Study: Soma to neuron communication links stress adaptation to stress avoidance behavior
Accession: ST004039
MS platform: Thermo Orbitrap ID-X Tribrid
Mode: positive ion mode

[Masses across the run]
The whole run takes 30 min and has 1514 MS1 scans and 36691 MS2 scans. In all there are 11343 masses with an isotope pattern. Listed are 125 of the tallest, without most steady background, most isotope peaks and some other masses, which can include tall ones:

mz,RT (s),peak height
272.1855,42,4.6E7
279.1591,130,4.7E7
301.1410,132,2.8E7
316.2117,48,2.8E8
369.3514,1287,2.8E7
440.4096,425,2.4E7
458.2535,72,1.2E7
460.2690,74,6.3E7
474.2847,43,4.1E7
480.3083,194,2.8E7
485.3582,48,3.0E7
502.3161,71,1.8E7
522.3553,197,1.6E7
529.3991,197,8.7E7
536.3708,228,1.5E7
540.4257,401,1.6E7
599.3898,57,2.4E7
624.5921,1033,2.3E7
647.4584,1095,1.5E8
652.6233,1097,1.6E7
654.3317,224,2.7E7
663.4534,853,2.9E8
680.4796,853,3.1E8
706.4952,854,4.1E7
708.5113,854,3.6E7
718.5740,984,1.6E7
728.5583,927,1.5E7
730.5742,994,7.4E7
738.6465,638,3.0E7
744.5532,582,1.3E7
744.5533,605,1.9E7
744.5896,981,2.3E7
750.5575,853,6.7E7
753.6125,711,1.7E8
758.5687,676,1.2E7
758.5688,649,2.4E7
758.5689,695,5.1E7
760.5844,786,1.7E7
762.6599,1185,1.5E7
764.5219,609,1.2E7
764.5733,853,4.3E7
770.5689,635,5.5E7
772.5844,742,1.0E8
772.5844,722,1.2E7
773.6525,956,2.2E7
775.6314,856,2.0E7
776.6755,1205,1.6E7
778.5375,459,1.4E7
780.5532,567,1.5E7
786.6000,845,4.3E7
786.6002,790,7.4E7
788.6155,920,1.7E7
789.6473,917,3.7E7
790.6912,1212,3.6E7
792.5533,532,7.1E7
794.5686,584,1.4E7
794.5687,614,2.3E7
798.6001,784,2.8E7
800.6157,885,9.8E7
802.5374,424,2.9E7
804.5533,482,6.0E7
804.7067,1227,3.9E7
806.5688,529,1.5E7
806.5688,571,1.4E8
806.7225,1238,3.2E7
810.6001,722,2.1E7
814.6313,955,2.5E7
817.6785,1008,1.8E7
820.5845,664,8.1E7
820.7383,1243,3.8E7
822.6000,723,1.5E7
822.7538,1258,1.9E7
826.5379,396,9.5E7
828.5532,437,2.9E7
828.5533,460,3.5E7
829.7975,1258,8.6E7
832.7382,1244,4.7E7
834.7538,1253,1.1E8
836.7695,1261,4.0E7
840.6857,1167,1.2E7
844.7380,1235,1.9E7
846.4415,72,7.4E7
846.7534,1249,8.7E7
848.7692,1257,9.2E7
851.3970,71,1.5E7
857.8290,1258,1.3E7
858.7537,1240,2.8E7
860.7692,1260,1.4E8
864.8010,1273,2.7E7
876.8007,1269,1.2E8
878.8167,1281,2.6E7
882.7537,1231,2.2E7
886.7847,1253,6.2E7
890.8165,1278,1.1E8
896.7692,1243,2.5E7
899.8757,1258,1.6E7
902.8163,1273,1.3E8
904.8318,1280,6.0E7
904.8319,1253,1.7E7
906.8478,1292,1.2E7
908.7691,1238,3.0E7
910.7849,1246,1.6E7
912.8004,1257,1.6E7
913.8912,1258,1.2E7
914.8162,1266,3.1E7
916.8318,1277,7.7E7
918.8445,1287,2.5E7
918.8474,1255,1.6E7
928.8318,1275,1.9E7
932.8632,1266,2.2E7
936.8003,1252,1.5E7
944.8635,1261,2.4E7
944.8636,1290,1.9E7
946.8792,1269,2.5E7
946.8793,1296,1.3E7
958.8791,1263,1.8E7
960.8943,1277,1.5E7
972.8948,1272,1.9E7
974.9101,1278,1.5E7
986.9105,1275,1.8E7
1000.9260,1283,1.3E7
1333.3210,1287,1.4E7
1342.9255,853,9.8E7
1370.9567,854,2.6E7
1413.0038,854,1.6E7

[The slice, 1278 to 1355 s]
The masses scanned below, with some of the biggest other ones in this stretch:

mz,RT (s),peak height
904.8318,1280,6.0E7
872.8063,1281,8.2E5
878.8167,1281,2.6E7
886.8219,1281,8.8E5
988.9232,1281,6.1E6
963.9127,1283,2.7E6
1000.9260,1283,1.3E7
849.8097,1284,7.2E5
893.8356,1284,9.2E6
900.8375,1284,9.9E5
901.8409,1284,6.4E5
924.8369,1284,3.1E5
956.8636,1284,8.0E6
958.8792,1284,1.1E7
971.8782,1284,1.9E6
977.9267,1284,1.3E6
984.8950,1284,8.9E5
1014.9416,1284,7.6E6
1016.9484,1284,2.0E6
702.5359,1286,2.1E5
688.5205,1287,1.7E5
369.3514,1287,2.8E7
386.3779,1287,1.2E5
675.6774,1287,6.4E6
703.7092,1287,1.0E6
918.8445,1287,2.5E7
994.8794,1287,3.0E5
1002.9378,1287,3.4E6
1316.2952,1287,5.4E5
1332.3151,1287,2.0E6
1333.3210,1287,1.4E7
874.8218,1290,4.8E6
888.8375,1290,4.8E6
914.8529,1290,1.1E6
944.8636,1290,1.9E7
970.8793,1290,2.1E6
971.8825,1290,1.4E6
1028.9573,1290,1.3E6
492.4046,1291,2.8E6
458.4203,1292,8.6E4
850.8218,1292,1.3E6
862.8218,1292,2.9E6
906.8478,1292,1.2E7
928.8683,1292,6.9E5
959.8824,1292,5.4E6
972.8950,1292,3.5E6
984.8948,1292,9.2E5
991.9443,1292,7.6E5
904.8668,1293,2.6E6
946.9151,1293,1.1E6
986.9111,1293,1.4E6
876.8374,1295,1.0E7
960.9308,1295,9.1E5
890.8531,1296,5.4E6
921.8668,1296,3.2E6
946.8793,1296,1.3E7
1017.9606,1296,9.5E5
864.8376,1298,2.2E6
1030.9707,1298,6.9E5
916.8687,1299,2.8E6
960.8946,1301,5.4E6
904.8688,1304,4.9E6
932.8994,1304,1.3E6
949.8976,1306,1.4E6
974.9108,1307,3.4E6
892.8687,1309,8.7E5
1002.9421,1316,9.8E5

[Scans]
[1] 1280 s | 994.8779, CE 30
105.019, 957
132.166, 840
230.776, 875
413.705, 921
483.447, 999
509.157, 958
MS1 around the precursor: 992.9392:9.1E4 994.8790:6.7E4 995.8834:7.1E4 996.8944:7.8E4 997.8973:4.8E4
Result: Tentative composition C64H116NO6+. A better scan would help confirm this.

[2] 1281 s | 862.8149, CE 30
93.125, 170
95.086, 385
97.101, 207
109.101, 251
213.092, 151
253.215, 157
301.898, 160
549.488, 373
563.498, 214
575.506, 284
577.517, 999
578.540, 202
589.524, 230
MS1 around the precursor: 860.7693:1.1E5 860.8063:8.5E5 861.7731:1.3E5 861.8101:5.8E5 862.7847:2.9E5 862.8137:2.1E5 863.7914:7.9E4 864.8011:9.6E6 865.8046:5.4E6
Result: Tentative composition C55H106NO5+. The spectrum may be mixed.

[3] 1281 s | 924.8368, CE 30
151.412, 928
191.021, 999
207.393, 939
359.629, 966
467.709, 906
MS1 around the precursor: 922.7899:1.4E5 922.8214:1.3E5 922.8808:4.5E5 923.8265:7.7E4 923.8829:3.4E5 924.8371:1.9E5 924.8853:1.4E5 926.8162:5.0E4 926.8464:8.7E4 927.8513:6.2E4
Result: Tentative composition C60H110NO5+. This ion alone may not settle the call.

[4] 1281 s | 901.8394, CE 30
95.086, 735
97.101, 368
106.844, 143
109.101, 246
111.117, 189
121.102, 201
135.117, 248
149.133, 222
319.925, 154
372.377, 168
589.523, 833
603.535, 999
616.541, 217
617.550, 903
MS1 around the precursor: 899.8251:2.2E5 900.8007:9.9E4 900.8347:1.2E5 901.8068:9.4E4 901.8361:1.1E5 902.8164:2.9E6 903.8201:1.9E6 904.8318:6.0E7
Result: Tentative composition C58H110NO5+.

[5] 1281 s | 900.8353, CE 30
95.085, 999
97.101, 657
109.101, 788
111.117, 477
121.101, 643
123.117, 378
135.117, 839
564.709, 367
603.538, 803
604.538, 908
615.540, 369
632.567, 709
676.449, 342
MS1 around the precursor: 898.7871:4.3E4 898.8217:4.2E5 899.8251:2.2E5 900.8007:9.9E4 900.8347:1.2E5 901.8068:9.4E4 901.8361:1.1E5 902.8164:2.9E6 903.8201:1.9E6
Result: Tentative composition C58H110NO5+.
Peak formulas, by exact mass: m/z 95.085 C7H11+; m/z 97.101 C7H13+; m/z 109.101 C8H13+; m/z 111.117 C8H15+; m/z 121.101 C9H13+; m/z 123.117 C9H15+; m/z 135.117 C10H15+

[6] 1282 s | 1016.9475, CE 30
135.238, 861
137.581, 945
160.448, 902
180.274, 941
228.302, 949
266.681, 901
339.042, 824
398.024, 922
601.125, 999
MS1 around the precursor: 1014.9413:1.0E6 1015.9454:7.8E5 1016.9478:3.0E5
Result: Tentative composition C65H124NO6+. The selected precursor is its M+2 isotope peak.

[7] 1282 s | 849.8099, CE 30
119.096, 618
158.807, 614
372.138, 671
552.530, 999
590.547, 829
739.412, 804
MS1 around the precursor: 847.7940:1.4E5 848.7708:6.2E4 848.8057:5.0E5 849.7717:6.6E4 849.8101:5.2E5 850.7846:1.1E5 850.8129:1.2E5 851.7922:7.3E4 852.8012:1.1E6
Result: Tentative composition C54H106NO5+. The selected precursor is its M+1 isotope peak.

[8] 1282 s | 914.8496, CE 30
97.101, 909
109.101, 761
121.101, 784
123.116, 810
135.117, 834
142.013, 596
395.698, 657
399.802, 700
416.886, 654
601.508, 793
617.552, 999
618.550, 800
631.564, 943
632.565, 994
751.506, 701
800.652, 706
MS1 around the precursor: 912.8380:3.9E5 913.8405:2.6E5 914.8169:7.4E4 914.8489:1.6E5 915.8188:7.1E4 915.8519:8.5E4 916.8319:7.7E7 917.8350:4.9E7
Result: Tentative composition C59H112NO5+. A better scan would help confirm this.

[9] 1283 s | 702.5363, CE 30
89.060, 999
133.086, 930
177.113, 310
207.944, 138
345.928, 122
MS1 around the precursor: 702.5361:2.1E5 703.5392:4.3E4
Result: Likely formula C35H72O12 ([M+NH4]+, ion C35H76NO12+).
Peak formulas, by exact mass: m/z 89.060 C4H9O2+; m/z 133.086 C6H13O3+; m/z 177.113 C8H17O4+
Structure candidates for C35H72O12 [M+NH4]+, most likely first: CCCCCCCCCCCCCOCCOCCOCCOCCOCCOCCOCCOCCOCCOCCOCCO: 49%; CC(C)CCCCCCCCCCOCCOCCOCCOCCOCCOCCOCCOCCOCCOCCOCCO: 3%; none of these: 48%

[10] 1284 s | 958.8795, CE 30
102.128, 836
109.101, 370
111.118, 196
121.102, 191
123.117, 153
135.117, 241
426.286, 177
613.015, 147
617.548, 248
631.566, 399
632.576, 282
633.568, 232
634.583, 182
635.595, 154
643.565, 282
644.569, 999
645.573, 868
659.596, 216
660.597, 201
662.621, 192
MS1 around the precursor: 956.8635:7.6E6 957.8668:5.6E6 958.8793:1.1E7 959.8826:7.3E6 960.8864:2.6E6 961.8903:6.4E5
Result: Composition C61H116NO6+; not identified further.
Peak formulas, by exact mass: m/z 109.101 C8H13+; m/z 111.118 C8H15+; m/z 123.117 C9H15+; m/z 135.117 C10H15+; m/z 617.548 C40H73O4+; m/z 631.566 C41H75O4+; m/z 633.568 C40H75NO4+•; m/z 635.595 C41H79O4+; m/z 643.565 C42H75O4+; m/z 659.596 C43H79O4+

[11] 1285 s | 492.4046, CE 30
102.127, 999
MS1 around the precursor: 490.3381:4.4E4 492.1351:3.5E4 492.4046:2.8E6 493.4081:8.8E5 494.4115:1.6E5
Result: Tentative composition C30H54NO4+.
Peak formulas, by exact mass: m/z 102.127 C6H16N+

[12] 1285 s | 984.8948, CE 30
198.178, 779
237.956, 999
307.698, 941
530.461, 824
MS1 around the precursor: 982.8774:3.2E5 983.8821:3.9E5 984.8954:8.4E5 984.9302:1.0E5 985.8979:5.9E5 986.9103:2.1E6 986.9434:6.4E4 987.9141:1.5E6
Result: Tentative composition C63H118NO6+. Some main peaks are unassigned, so the spectrum may be mixed.

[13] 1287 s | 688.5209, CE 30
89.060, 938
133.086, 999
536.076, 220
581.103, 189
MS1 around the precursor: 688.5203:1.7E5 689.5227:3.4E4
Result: Likely formula C34H70O12 ([M+NH4]+, ion C34H74NO12+).
Peak formulas, by exact mass: m/z 89.060 C4H9O2+; m/z 133.086 C6H13O3+
Structure candidates for C34H70O12 [M+NH4]+, most likely first: CCCCCCCCCCCCOCCOCCOCCOCCOCCOCCOCCOCCOCCOCCOCCO: 18%; CCCCCCCOCCOCCOCCOCCOCCOCCOCCOCCOCCOCCOCCOCCCCC: 3%; none of these: 79%

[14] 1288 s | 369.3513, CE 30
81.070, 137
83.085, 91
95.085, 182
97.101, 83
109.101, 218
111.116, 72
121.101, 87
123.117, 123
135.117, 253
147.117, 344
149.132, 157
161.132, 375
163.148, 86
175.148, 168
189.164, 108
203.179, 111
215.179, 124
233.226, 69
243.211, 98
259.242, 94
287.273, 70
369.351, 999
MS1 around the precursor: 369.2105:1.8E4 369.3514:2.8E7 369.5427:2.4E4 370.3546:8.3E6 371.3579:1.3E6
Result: Composition C27H45+; not identified further.
Peak formulas, by exact mass: m/z 81.070 C6H9+; m/z 83.085 C6H11+; m/z 95.085 C7H11+; m/z 97.101 C7H13+; m/z 109.101 C8H13+; m/z 111.116 C8H15+; m/z 121.101 C9H13+; m/z 123.117 C9H15+; m/z 135.117 C10H15+; m/z 147.117 C11H15+; m/z 149.132 C11H17+; m/z 161.132 C12H17+; m/z 163.148 C12H19+; m/z 175.148 C13H19+; m/z 189.164 C14H21+; m/z 203.179 C15H23+; m/z 215.179 C16H23+; m/z 233.226 C17H29+; m/z 243.211 C18H27+; m/z 259.242 C19H31+; m/z 287.273 C21H35+ loss of C6H10; m/z 369.351 C27H45+ (precursor)

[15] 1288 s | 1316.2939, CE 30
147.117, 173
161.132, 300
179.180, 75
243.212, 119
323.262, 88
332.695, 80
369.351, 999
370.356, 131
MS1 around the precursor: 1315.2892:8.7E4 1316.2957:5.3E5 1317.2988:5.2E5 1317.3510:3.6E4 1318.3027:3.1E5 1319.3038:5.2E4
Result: Low-mass fragments fit 161.132 C12H17+, 147.117 C11H15+.

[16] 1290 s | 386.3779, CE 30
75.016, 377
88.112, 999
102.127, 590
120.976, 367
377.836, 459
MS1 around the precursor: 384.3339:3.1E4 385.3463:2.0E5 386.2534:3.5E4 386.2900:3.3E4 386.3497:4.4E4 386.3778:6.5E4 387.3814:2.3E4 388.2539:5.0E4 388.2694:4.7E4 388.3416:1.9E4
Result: Tentative composition C27H48N+. The spectrum may be mixed.
Peak formulas, by exact mass: m/z 88.112 C5H14N+; m/z 102.127 C6H16N+

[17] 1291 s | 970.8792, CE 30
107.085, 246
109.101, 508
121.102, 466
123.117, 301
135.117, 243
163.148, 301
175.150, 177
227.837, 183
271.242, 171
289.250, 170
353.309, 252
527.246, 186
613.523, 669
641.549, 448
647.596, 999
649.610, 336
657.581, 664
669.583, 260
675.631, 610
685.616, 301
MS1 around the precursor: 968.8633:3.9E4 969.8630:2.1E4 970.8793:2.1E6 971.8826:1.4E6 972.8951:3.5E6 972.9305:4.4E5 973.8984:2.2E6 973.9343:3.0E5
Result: [M+NH4]+ of TG 59:4, C62H112O6 (rule-based lipid annotation).
Peak formulas, by exact mass: m/z 107.085 C8H11+; m/z 109.101 C8H13+; m/z 121.102 C9H13+; m/z 123.117 C9H15+; m/z 135.117 C10H15+; m/z 163.148 C12H19+; m/z 271.242 C20H31+; m/z 641.549 C42H73O4+; m/z 647.596 C42H79O4+; m/z 657.581 C43H77O4+

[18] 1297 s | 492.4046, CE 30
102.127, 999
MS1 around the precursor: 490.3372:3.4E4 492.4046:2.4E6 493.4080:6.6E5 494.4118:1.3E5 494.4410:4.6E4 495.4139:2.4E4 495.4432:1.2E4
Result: Tentative composition C30H54NO4+.
Peak formulas, by exact mass: m/z 102.127 C6H16N+

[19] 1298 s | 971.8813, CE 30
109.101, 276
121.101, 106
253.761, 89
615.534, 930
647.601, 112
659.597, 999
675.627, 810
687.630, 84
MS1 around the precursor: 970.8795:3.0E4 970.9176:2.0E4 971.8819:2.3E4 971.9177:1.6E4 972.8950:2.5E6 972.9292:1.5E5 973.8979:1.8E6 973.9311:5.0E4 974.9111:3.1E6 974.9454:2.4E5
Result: Tentative composition C62H116NO6+.

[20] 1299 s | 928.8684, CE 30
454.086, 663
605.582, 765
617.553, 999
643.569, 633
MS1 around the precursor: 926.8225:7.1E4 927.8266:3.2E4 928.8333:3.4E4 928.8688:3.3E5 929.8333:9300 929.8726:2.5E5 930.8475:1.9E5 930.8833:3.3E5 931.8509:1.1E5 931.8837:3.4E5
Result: Tentative composition C60H114NO5+. A better scan would help confirm this.

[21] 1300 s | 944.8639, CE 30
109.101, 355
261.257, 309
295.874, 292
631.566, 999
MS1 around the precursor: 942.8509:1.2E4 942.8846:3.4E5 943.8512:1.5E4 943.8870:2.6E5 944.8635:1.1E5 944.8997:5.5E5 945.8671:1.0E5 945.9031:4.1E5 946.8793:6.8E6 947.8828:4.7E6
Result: Likely formula C60H110O6 ([M+NH4]+, ion C60H114NO6+). The spectrum may be mixed.
Peak formulas, by exact mass: m/z 109.101 C8H13+; m/z 261.257 C19H33+; m/z 631.566 C41H75O4+

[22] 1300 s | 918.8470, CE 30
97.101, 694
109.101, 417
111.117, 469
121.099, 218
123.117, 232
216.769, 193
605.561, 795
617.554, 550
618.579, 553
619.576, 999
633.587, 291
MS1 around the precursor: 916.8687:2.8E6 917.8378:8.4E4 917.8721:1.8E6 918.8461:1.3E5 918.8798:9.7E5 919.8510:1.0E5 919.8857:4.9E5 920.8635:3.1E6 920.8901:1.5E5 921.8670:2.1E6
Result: Tentative composition C58H112NO6+. The spectrum may be mixed.

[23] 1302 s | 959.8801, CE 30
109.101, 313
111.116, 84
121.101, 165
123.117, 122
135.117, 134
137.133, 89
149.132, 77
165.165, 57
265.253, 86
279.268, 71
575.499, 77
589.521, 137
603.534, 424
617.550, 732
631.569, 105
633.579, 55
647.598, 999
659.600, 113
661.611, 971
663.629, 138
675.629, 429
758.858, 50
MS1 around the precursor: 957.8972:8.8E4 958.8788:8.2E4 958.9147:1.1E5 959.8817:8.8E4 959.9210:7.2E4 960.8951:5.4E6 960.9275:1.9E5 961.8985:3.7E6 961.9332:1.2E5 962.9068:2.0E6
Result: Tentative composition C61H116NO6+.

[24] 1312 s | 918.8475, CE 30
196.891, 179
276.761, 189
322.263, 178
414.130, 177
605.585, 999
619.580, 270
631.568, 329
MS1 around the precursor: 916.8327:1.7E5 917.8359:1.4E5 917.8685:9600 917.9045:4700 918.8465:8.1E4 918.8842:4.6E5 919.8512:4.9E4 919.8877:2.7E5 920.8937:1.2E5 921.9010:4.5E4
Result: Likely formula C58H108O6 ([M+NH4]+, ion C58H112NO6+). The spectrum may be mixed.

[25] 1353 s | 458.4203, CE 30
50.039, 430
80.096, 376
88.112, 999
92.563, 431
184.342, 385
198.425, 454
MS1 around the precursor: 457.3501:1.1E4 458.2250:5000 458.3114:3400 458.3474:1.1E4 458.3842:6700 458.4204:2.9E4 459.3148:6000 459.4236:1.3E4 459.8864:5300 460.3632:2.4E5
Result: Tentative composition C27H56NO4+. A better scan would help confirm this. Some main peaks are unassigned, so the spectrum may be mixed.

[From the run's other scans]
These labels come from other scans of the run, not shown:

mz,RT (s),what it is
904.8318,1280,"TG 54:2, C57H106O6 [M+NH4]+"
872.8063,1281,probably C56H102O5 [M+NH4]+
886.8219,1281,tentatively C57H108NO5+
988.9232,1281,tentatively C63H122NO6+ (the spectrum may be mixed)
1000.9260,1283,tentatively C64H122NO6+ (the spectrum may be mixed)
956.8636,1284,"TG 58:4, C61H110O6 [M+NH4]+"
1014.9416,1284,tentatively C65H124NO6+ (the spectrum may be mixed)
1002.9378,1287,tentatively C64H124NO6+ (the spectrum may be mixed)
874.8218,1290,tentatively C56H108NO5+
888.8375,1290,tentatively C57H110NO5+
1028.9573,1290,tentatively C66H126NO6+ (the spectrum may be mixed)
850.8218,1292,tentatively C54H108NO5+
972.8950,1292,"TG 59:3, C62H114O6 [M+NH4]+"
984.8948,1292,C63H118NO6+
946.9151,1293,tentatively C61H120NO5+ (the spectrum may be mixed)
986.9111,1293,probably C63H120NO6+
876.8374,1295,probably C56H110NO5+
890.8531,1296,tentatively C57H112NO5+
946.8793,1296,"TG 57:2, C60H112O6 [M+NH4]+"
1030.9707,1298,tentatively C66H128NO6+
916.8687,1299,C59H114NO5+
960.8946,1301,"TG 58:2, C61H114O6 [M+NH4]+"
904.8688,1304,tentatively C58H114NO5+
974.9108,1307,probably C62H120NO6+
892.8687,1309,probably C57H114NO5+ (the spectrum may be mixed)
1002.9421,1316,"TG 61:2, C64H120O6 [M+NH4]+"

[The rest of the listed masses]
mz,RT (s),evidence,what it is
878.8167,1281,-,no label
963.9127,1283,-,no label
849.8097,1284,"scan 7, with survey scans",probably an isotope peak of 848.8062
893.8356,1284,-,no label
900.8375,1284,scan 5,tentatively C58H110NO5+
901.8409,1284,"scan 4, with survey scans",probably an isotope peak of 900.8375
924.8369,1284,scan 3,tentatively C60H110NO5+
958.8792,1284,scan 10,C61H116NO6+
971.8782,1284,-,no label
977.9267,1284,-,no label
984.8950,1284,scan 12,tentatively C63H118NO6+ (the spectrum may be mixed)
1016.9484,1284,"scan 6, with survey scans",probably an isotope peak of 1014.9416
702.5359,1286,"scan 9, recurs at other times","probably C35H72O12 [M+NH4]+ (perhaps background, or a peak's tail)"
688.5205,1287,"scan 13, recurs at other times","probably C34H70O12 [M+NH4]+ (perhaps background, or a peak's tail)"
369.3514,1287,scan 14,C27H45+
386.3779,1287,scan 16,tentatively C27H48N+ (the spectrum may be mixed)
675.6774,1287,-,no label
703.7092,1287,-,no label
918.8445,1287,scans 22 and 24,probably C58H108O6 [M+NH4]+ (the spectrum may be mixed)
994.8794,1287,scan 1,tentatively C64H116NO6+
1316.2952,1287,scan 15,no label
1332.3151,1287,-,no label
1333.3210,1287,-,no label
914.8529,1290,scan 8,tentatively C59H112NO5+
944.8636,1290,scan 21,probably C60H110O6 [M+NH4]+ (the spectrum may be mixed)
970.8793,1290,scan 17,"TG 59:4, C62H112O6 [M+NH4]+"
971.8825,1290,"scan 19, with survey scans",probably an isotope peak of 970.8793
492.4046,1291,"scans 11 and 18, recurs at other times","tentatively C30H54NO4+ (perhaps background, or a peak's tail)"
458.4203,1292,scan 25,tentatively C27H56NO4+ (the spectrum may be mixed)
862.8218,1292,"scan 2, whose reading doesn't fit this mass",no label
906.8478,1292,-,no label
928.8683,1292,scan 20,tentatively C60H114NO5+
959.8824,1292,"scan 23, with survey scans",probably an isotope peak of 958.8793
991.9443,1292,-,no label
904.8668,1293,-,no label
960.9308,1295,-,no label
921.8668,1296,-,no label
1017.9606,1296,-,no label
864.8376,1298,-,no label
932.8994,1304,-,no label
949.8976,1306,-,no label